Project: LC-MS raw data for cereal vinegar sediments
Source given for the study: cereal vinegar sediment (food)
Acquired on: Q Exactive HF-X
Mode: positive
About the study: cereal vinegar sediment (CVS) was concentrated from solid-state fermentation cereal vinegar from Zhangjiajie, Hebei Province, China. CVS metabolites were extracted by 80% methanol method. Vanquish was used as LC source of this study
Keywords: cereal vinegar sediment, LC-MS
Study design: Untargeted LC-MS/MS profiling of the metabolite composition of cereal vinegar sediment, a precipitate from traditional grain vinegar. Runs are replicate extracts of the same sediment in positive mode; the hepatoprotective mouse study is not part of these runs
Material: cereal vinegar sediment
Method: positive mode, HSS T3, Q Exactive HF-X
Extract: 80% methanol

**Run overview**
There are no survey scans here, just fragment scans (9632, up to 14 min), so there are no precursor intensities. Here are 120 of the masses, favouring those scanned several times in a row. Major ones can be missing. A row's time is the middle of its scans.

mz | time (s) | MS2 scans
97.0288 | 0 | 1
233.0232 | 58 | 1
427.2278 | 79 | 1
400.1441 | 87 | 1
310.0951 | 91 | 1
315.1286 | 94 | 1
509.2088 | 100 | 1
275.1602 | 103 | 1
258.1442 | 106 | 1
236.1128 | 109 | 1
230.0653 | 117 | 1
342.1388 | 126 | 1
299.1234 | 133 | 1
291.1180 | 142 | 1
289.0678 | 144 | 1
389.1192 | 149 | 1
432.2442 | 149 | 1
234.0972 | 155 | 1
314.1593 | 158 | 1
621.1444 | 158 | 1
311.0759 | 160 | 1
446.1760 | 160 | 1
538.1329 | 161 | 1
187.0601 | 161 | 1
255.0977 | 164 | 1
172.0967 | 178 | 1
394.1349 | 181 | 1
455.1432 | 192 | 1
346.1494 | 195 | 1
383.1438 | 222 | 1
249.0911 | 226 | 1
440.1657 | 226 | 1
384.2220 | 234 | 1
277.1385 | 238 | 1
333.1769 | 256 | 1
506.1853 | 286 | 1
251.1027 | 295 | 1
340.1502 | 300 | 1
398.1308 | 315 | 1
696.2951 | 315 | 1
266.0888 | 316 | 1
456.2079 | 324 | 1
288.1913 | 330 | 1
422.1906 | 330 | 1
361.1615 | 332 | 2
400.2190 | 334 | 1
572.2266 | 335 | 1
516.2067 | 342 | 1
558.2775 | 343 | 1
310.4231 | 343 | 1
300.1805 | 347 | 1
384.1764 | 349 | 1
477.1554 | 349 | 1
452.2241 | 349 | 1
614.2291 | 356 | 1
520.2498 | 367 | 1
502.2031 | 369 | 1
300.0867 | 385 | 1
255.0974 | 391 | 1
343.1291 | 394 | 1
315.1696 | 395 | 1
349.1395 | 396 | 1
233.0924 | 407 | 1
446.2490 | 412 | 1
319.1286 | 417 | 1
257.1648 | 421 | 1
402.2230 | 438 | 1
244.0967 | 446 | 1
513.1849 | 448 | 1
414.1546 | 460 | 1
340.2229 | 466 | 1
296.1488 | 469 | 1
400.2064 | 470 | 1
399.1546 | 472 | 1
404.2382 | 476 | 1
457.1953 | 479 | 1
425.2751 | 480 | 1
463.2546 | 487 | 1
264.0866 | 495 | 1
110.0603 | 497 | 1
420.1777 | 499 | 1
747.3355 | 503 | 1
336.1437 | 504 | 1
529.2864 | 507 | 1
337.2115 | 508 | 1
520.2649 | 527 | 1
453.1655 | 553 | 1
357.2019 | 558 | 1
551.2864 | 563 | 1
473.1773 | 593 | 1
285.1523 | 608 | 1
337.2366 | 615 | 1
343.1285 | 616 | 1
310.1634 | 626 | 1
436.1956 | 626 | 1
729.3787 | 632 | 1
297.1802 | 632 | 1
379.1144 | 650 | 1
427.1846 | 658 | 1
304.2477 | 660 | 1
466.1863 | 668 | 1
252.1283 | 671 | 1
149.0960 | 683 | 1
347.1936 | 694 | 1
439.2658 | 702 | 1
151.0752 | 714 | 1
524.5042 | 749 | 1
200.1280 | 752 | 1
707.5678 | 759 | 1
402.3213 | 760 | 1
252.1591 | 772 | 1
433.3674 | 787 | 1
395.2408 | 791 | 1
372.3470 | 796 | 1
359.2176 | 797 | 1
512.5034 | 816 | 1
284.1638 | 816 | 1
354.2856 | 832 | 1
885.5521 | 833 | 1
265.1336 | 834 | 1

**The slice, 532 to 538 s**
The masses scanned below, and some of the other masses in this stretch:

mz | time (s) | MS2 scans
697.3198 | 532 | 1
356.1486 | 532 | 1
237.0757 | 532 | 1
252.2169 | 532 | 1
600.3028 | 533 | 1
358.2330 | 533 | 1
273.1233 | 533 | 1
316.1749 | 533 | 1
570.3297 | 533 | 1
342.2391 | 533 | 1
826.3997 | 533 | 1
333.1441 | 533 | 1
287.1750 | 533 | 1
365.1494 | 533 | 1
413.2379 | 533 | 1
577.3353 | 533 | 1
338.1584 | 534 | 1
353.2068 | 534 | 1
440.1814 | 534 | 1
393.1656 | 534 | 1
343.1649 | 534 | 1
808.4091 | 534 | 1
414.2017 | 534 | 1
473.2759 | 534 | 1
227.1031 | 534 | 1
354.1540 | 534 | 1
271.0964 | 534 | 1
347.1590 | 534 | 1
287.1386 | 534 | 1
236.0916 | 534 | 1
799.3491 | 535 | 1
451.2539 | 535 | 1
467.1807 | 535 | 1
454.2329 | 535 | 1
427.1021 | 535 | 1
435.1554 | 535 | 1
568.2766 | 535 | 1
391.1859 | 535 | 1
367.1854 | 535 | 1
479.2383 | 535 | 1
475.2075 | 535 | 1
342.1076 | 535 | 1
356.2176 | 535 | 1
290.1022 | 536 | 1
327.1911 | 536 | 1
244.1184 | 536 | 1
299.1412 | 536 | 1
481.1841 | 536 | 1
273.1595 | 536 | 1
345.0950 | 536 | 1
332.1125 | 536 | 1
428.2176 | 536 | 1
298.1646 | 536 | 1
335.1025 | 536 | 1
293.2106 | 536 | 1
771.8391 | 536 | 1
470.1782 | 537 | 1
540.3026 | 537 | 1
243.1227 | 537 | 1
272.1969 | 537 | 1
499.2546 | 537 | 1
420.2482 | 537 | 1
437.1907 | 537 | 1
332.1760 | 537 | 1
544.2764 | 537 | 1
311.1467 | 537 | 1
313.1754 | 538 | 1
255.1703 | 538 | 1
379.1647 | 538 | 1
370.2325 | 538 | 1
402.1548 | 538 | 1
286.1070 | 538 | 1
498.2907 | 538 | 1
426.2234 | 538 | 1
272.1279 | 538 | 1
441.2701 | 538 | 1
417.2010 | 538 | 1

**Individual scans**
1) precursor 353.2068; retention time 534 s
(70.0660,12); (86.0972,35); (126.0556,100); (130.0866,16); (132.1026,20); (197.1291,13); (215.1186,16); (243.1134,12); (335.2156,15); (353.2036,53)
Fragments with one fitting formula: 132.1026 C6H14NO2+, 130.0866 C6H12NO2+, 126.0556 C6H8NO2+, 86.0972 C5H12N+. Possible markers: 86.0972 (leucine or isoleucine immonium). Ranked ion formulas (unconfirmed): C18H29N2O5+ 0.43. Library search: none.

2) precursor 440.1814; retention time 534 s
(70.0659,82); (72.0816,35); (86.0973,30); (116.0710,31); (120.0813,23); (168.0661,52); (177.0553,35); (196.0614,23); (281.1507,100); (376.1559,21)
Best ion formula, uncertain: C23H26N3O6+. Confidence 0.57.
Peak formulas, by exact mass: 70.0659 C4H8N+ | 72.0816 C4H10N+ | 86.0973 C5H12N+ | 116.0710 C5H10NO2+ | 120.0813 C8H10N+ | 168.0661 C8H10NO3+ | 177.0553 C10H9O3+ | 196.0614 C9H10NO4+ | 281.1507 C14H21N2O4+

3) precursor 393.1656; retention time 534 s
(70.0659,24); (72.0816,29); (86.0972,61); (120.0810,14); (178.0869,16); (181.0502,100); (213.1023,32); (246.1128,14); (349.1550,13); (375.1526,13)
Best ion formula, uncertain: C19H25N2O7+. Confidence 0.56.
Peak formulas, by exact mass: 70.0659 C4H8N+ | 72.0816 C4H10N+ | 86.0972 C5H12N+ | 120.0810 C8H10N+ | 178.0869 C10H12NO2+ | 181.0502 C9H9O4+ | 213.1023 C13H13N2O+ | 246.1128 C14H16NO3+

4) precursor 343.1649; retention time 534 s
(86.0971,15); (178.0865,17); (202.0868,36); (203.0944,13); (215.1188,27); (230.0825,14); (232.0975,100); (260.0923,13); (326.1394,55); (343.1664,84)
Ion formula C19H23N2O4+; adduct and structure open. Confidence 0.95.
Peak formulas, by exact mass: 86.0971 C5H12N+ | 178.0865 C10H12NO2+ | 202.0868 C12H12NO2+ | 203.0944 C12H13NO2+• | 215.1188 C13H15N2O+ | 230.0825 C13H12NO3+ | 232.0975 C13H14NO3+ | 260.0923 C14H14NO4+ (loss of C5H9N) | 326.1394 C19H20NO4+ (loss of NH3) | 343.1664 C19H23N2O4+ precursor

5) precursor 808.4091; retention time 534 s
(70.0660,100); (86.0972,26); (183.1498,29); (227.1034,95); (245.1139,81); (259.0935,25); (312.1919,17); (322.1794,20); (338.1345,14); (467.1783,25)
Likely formula C37H57N7O13 ([M+H]+, ion C37H58N7O13+). Confidence 0.87.
Peak formulas, by exact mass: 70.0660 C4H8N+ | 86.0972 C5H12N+ | 183.1498 C10H19N2O+ | 227.1034 C10H15N2O4+ | 245.1139 C10H17N2O5+ | 259.0935 C10H15N2O6+ | 312.1919 C13H24N6O3+• | 322.1794 C17H20N7+

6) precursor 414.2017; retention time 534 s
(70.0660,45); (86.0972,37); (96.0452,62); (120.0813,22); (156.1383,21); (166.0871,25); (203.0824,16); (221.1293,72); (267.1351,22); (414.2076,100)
Fragments with one fitting formula: 166.0871 C9H12NO2+, 120.0813 C8H10N+, 96.0452 C5H6NO+, 86.0972 C5H12N+, 70.0660 C4H8N+. Possible markers: 120.0813 (phenylalanine immonium), 86.0972 (leucine or isoleucine immonium), 70.0660 (proline immonium). Ranked ion formulas (unconfirmed): C22H28N3O5+ 0.44. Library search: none.

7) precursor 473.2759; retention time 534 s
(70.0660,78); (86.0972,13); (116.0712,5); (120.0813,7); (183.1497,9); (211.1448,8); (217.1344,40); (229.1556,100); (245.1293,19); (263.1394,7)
Likely formula C25H36N4O5 ([M+H]+, ion C25H37N4O5+). Confidence 0.94. Likely class: Polypeptides.
Chance of each structure for C25H36N4O5 [M+H]+: CCC(C)C(NC(=O)C1CCCN1C(=O)C(Cc1ccccc1)NC(=O)C1CCCN1)C(=O)O (in silico), p=0.16 | CC(C)CC(NC(=O)C1CCCN1C(=O)C(Cc1ccccc1)NC(=O)C1CCCN1)C(=O)O (in silico), p=0.05 | none of these, p=0.79
Peak formulas, by exact mass: 70.0660 C4H8N+ | 86.0972 C5H12N+ | 116.0712 C5H10NO2+ | 120.0813 C8H10N+ | 183.1497 C10H19N2O+ | 211.1448 C11H19N2O2+ | 217.1344 C13H17N2O+ | 229.1556 C11H21N2O3+ | 245.1293 C14H17N2O2+ | 263.1394 C14H19N2O3+

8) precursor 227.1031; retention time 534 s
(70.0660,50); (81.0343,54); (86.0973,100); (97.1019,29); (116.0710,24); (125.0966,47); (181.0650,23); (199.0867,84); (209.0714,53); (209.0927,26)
Best ion formula, uncertain: C10H15N2O4+. May be an in-source fragment. Confidence 0.86.
Peak formulas, by exact mass: 70.0660 C4H8N+ | 81.0343 C5H5O+ | 86.0973 C5H12N+ | 97.1019 C7H13+ | 116.0710 C5H10NO2+ | 125.0966 C8H13O+ | 209.0927 C10H13N2O3+ (loss of H2O)

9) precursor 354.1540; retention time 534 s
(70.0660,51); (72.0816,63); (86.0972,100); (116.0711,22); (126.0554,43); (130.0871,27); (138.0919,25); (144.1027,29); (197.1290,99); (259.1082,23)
Fragments with one fitting formula: 144.1027 C7H14NO2+, 138.0919 C8H12NO+, 130.0871 C6H12NO2+, 126.0554 C6H8NO2+, 116.0711 C5H10NO2+, 86.0972 C5H12N+, 72.0816 C4H10N+, 70.0660 C4H8N+. Possible markers: 86.0972 (leucine or isoleucine immonium), 70.0660 (proline immonium). No confident formula. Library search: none.

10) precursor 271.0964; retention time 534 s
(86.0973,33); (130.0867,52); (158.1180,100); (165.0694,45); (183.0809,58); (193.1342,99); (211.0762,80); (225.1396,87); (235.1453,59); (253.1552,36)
Losses from the precursor: C2H4O2 to 211.0762. Fragments with one fitting formula: 130.0867 C6H12NO2+, 86.0973 C5H12N+. Possible markers: 86.0973 (leucine or isoleucine immonium). No confident formula. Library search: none.

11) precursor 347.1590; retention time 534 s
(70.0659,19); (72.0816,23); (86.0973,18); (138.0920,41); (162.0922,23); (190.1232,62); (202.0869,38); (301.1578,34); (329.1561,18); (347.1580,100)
Fragments with one fitting formula: 138.0920 C8H12NO+, 86.0973 C5H12N+, 72.0816 C4H10N+, 70.0659 C4H8N+. Possible markers: 86.0973 (leucine or isoleucine immonium), 70.0659 (proline immonium). No confident formula. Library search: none.

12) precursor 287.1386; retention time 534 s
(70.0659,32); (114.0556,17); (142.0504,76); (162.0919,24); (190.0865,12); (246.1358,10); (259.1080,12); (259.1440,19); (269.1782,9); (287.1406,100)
Ion formula C16H19N2O3+; adduct and structure open. Confidence 0.99.
Peak formulas, by exact mass: 70.0659 C4H8N+ | 114.0556 C5H8NO2+ | 142.0504 C6H8NO3+ | 162.0919 C10H12NO+ | 190.0865 C11H12NO2+ (loss of C5H7NO) | 259.1080 C14H15N2O3+ (loss of C2H4) | 287.1406 C16H19N2O3+ precursor

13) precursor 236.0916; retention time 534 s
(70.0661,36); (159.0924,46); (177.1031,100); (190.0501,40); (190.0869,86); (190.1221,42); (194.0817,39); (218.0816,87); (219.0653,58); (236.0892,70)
Ion formula C12H14NO4+; adduct and structure open. Confidence 0.99.
Peak formulas, by exact mass: 70.0661 C4H8N+ | 190.0501 C10H8NO3+ (loss of C2H6O) | 190.0869 C11H12NO2+ (loss of CH2O2) | 194.0817 C10H12NO3+ (loss of C2H2O) | 218.0816 C12H12NO3+ (loss of H2O) | 219.0653 C12H11O4+ (loss of NH3)

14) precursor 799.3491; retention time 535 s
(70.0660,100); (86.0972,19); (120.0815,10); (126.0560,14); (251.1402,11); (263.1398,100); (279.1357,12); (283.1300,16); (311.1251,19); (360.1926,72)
Fragments with one fitting formula: 126.0560 C6H8NO2+, 120.0815 C8H10N+, 86.0972 C5H12N+. Possible markers: 86.0972 (leucine or isoleucine immonium). No confident formula. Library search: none.

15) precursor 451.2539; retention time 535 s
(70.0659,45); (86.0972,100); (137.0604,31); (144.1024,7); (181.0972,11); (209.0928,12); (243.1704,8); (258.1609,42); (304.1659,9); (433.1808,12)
Fragments with one fitting formula: 144.1024 C7H14NO2+, 137.0604 C8H9O2+, 86.0972 C5H12N+, 70.0659 C4H8N+. Possible markers: 86.0972 (leucine or isoleucine immonium), 70.0659 (proline immonium). No confident formula. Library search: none.

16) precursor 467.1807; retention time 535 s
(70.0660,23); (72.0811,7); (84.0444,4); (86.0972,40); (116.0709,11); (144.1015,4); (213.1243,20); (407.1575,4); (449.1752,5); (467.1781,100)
Fragments with one fitting formula: 116.0709 C5H10NO2+, 86.0972 C5H12N+, 84.0444 C4H6NO+, 72.0811 C4H10N+. Possible markers: 86.0972 (leucine or isoleucine immonium). No confident formula. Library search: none.

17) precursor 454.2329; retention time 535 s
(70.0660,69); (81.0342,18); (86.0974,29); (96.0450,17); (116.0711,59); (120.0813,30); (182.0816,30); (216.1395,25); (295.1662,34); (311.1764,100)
Fragments with one fitting formula: 120.0813 C8H10N+, 116.0711 C5H10NO2+, 96.0450 C5H6NO+, 81.0342 C5H5O+. Possible markers: 120.0813 (phenylalanine immonium). No confident formula. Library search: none.

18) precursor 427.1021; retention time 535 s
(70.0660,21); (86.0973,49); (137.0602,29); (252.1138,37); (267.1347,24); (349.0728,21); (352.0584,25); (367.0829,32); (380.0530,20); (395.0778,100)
Losses from the precursor: CH4O to 395.0778, C2H4O2 to 367.0829. Fragments with one fitting formula: 86.0973 C5H12N+, 70.0660 C4H8N+. Possible markers: 86.0973 (leucine or isoleucine immonium), 70.0660 (proline immonium). No confident formula. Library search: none.

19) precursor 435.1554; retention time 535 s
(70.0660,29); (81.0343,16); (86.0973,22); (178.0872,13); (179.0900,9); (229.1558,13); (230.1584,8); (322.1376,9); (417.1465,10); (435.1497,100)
Losses from the precursor: H2O to 417.1465. Fragments with one fitting formula: 86.0973 C5H12N+, 81.0343 C5H5O+. Possible markers: 86.0973 (leucine or isoleucine immonium). No confident formula. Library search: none.

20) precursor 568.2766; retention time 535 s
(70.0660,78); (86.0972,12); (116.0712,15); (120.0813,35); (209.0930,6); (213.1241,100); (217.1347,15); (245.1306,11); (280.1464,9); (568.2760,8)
Likely formula C29H37N5O7 ([M+H]+, ion C29H38N5O7+). Confidence 0.95.
Chance of each structure for C29H37N5O7 [M+H]+: O=C1CCC(C(=O)N2CCCC2C(=O)NC(Cc2ccccc2)C(=O)N2CCCC2C(=O)N2CCCC2C(=O)O)N1 (in silico), p=0.21 | none of these, p=0.79
Peak formulas, by exact mass: 70.0660 C4H8N+ | 86.0972 C5H12N+ | 116.0712 C5H10NO2+ | 120.0813 C8H10N+ | 209.0930 C10H13N2O3+ | 213.1241 C10H17N2O3+ | 217.1347 C13H17N2O+ | 280.1464 C17H18N3O+ | 568.2760 C29H38N5O7+ precursor

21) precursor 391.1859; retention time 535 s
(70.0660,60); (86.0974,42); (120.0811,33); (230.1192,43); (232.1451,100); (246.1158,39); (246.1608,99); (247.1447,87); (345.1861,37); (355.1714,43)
Fragments with one fitting formula: 120.0811 C8H10N+, 86.0974 C5H12N+, 70.0660 C4H8N+. Possible markers: 120.0811 (phenylalanine immonium), 86.0974 (leucine or isoleucine immonium), 70.0660 (proline immonium). No confident formula. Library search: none.

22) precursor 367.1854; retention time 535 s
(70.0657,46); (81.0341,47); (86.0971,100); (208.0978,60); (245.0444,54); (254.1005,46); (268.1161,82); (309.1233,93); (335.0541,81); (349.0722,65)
Fragments with one fitting formula: 86.0971 C5H12N+, 81.0341 C5H5O+, 70.0657 C4H8N+. Possible markers: 86.0971 (leucine or isoleucine immonium), 70.0657 (proline immonium). No confident formula. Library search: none.

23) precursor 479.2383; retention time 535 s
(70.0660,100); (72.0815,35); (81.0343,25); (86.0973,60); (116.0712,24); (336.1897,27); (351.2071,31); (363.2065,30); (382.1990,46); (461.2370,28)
Fragments with one fitting formula: 116.0712 C5H10NO2+, 86.0973 C5H12N+, 81.0343 C5H5O+, 72.0815 C4H10N+. Possible markers: 86.0973 (leucine or isoleucine immonium). No confident formula. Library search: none.

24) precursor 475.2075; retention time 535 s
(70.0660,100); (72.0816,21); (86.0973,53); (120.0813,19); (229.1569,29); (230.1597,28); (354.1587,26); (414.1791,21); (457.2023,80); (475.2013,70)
Fragments with one fitting formula: 120.0813 C8H10N+, 86.0973 C5H12N+, 72.0816 C4H10N+. Possible markers: 120.0813 (phenylalanine immonium), 86.0973 (leucine or isoleucine immonium). No confident formula. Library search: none.

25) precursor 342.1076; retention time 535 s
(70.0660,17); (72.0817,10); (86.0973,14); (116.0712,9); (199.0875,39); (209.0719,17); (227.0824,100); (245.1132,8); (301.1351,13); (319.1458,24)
Fragments with one fitting formula: 116.0712 C5H10NO2+, 86.0973 C5H12N+, 70.0660 C4H8N+. Possible markers: 70.0660 (proline immonium). No confident formula. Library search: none.

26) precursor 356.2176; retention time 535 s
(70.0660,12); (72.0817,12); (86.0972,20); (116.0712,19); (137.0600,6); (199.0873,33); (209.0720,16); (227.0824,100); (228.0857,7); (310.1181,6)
Best ion formula, uncertain: C17H30N3O5+. A better scan would help confirm this. Much of the strong signal is not assigned to this ion.

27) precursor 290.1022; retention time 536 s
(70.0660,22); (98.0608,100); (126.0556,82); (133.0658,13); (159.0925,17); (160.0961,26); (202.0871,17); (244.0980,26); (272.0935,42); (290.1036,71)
Best ion formula, uncertain: C15H16NO5+. Confidence 0.72.
Peak formulas, by exact mass: 70.0660 C4H8N+ | 98.0608 C5H8NO+ | 126.0556 C6H8NO2+ | 133.0658 C9H9O+ | 202.0871 C12H12NO2+ (loss of C3H4O3) | 244.0980 C14H14NO3+ (loss of CH2O2) | 272.0935 C15H14NO4+ (loss of H2O) | 290.1036 C15H16NO5+ precursor

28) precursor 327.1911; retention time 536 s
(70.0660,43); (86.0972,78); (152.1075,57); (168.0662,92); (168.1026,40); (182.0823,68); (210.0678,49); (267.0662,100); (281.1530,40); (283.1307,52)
Best ion formula, uncertain: C16H27N2O5+. Another ion of the same compound would help confirm this. Confidence 0.73.
Peak formulas, by exact mass: 70.0660 C4H8N+ | 86.0972 C5H12N+ | 152.1075 C9H14NO+ | 168.0662 C8H10NO3+ | 168.1026 C9H14NO2+ | 182.0823 C9H12NO3+ | 283.1307 C13H19N2O5+ (loss of C3H8)

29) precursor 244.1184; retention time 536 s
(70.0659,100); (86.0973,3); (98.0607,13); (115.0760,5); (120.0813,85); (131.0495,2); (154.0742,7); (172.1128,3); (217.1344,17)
Likely formula C11H17NO5 ([M+H]+, ion C11H18NO5+). Confidence 0.87.
Peak formulas, by exact mass: 70.0659 C4H8N+ | 98.0607 C5H8NO+ | 115.0760 C6H11O2+ | 120.0813 C8H10N+

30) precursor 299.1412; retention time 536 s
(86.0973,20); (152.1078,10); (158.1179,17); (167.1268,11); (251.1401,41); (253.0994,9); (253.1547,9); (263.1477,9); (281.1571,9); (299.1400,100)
Losses from the precursor: CH4S to 251.1401. Fragments with one fitting formula: 158.1179 C8H16NO2+, 152.1078 C9H14NO+, 86.0973 C5H12N+. Possible markers: 86.0973 (leucine or isoleucine immonium). Ranked ion formulas (unconfirmed): C14H23N2O3S+ 0.12. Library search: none.

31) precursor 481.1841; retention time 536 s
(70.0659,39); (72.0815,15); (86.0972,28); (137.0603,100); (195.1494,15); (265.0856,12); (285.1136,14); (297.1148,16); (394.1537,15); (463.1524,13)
Fragments with one fitting formula: 86.0972 C5H12N+, 72.0815 C4H10N+, 70.0659 C4H8N+. Possible markers: 86.0972 (leucine or isoleucine immonium), 70.0659 (proline immonium). No confident formula. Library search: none.

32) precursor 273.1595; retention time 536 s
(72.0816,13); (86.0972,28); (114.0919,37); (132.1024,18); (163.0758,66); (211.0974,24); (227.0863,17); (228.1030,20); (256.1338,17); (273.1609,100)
Likely formula C16H20N2O2 ([M+H]+, ion C16H21N2O2+). Confidence 0.92.
Peak formulas, by exact mass: 72.0816 C4H10N+ | 86.0972 C5H12N+ | 114.0919 C6H12NO+ | 132.1024 C6H14NO2+ | 163.0758 C10H11O2+ | 228.1030 C14H14NO2+ (loss of C2H7N) | 256.1338 C16H18NO2+ (loss of NH3) | 273.1609 C16H21N2O2+ precursor

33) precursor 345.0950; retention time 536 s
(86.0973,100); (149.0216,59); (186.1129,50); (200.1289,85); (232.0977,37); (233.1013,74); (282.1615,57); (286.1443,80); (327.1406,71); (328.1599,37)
Fragments with one fitting formula: 86.0973 C5H12N+. Possible markers: 86.0973 (leucine or isoleucine immonium). No confident formula. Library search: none.

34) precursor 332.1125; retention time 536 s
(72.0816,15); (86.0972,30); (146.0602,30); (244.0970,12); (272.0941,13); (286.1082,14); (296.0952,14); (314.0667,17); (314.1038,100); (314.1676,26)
Likely formula C17H17NO6 ([M+H]+, ion C17H18NO6+). Confidence 0.81.
Peak formulas, by exact mass: 72.0816 C4H10N+ | 86.0972 C5H12N+ | 146.0602 C9H8NO+ | 244.0970 C14H14NO3+ (loss of C3H4O3) | 286.1082 C16H16NO4+ (loss of CH2O2) | 314.1038 C17H16NO5+ (loss of H2O)

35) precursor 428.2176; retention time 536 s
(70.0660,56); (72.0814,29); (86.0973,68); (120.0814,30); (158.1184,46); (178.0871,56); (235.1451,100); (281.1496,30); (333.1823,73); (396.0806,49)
Likely formula C23H29N3O5 ([M+H]+, ion C23H30N3O5+). Confidence 0.81.
Peak formulas, by exact mass: 70.0660 C4H8N+ | 72.0814 C4H10N+ | 86.0973 C5H12N+ | 120.0814 C8H10N+ | 158.1184 C8H16NO2+ | 178.0871 C10H12NO2+ | 235.1451 C13H19N2O2+ | 333.1823 C18H25N2O4+ (loss of C5H5NO)

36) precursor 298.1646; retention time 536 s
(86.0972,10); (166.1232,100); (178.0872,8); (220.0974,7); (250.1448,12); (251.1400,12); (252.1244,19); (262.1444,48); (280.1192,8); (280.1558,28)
Likely formula C15H23NO5 ([M+H]+, ion C15H24NO5+). Confidence 0.85.
Peak formulas, by exact mass: 86.0972 C5H12N+ | 166.1232 C10H16NO+ | 178.0872 C10H12NO2+ | 220.0974 C12H14NO3+ | 250.1448 C14H20NO3+ (loss of CH4O2) | 252.1244 C13H18NO4+ (loss of C2H6O) | 262.1444 C15H20NO3+ (loss of 2 H2O) | 280.1558 C15H22NO4+ (loss of H2O)

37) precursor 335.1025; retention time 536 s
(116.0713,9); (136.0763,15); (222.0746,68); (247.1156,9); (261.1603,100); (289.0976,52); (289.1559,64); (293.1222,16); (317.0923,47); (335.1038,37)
Best ion formula, uncertain: C19H15N2O4+. A better scan would help confirm this.

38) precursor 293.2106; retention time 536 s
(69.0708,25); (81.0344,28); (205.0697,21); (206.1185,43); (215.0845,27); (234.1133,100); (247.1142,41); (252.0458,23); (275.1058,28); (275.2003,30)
Losses from the precursor: H2O to 275.2003. Fragments with one fitting formula: 81.0344 C5H5O+. No confident formula. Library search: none.

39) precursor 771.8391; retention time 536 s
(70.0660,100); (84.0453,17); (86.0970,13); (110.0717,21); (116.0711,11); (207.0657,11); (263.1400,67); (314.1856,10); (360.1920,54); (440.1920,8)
Fragments with one fitting formula: 116.0711 C5H10NO2+, 110.0717 C5H8N3+, 86.0970 C5H12N+, 84.0453 C4H6NO+, 70.0660 C4H8N+. Possible markers: 110.0717 (histidine immonium), 84.0453 (glutamate or glutamine fragment), 70.0660 (proline immonium). No confident formula. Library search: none.

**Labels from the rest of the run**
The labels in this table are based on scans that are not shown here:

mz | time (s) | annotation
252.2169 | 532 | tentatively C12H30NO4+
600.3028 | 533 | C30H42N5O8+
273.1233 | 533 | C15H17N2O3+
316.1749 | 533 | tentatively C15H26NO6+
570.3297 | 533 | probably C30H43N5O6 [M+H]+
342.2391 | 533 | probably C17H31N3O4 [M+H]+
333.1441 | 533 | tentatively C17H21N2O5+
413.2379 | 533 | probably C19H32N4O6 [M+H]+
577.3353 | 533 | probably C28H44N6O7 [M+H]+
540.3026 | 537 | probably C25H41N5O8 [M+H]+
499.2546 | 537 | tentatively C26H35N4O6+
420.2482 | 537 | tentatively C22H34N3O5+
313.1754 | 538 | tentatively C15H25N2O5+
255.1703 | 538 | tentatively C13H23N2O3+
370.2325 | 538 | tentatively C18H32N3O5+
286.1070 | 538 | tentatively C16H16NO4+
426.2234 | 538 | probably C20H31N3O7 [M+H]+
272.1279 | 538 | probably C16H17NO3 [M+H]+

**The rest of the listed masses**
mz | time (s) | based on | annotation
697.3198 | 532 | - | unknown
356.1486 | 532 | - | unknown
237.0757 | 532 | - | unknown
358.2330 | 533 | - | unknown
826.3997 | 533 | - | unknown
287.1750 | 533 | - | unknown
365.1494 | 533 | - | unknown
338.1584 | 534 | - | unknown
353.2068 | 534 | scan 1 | unknown
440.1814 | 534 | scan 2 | tentatively C23H26N3O6+
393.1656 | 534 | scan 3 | tentatively C19H25N2O7+
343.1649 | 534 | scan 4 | C19H23N2O4+
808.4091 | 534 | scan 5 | probably C37H57N7O13 [M+H]+
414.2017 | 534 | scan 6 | unknown
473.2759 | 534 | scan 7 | probably C25H36N4O5 [M+H]+
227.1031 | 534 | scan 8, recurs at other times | tentatively C10H15N2O4+ (perhaps background, or a peak's tail)
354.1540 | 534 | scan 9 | unknown
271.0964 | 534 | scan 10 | unknown
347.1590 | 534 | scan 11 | unknown
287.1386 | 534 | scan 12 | C16H19N2O3+
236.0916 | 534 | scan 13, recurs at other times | C12H14NO4+ (perhaps background, or a peak's tail)
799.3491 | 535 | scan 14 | unknown
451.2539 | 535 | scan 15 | unknown
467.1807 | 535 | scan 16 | unknown
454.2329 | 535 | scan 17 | unknown
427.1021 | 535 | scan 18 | unknown
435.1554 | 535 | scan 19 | unknown
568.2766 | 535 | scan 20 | probably C29H37N5O7 [M+H]+
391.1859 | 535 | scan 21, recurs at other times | unknown (perhaps background, or a peak's tail)
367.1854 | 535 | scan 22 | unknown
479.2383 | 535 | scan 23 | unknown
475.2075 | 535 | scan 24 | unknown
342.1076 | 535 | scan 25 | unknown
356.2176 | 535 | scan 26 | tentatively C17H30N3O5+ (the spectrum may be mixed)
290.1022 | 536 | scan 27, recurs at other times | tentatively C15H16NO5+ (perhaps background, or a peak's tail)
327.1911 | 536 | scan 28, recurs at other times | tentatively C16H27N2O5+ (perhaps background, or a peak's tail)
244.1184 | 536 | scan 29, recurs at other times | probably C11H17NO5 [M+H]+ (perhaps background, or a peak's tail)
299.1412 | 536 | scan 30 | unknown
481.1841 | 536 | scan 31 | unknown
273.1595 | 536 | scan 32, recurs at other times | probably C16H20N2O2 [M+H]+ (perhaps background, or a peak's tail)
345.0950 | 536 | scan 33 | unknown
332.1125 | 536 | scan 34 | probably C17H17NO6 [M+H]+
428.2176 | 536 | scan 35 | probably C23H29N3O5 [M+H]+
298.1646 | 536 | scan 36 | probably C15H23NO5 [M+H]+
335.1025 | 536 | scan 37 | tentatively C19H15N2O4+
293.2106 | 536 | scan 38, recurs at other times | unknown (perhaps background, or a peak's tail)
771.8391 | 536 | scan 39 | unknown
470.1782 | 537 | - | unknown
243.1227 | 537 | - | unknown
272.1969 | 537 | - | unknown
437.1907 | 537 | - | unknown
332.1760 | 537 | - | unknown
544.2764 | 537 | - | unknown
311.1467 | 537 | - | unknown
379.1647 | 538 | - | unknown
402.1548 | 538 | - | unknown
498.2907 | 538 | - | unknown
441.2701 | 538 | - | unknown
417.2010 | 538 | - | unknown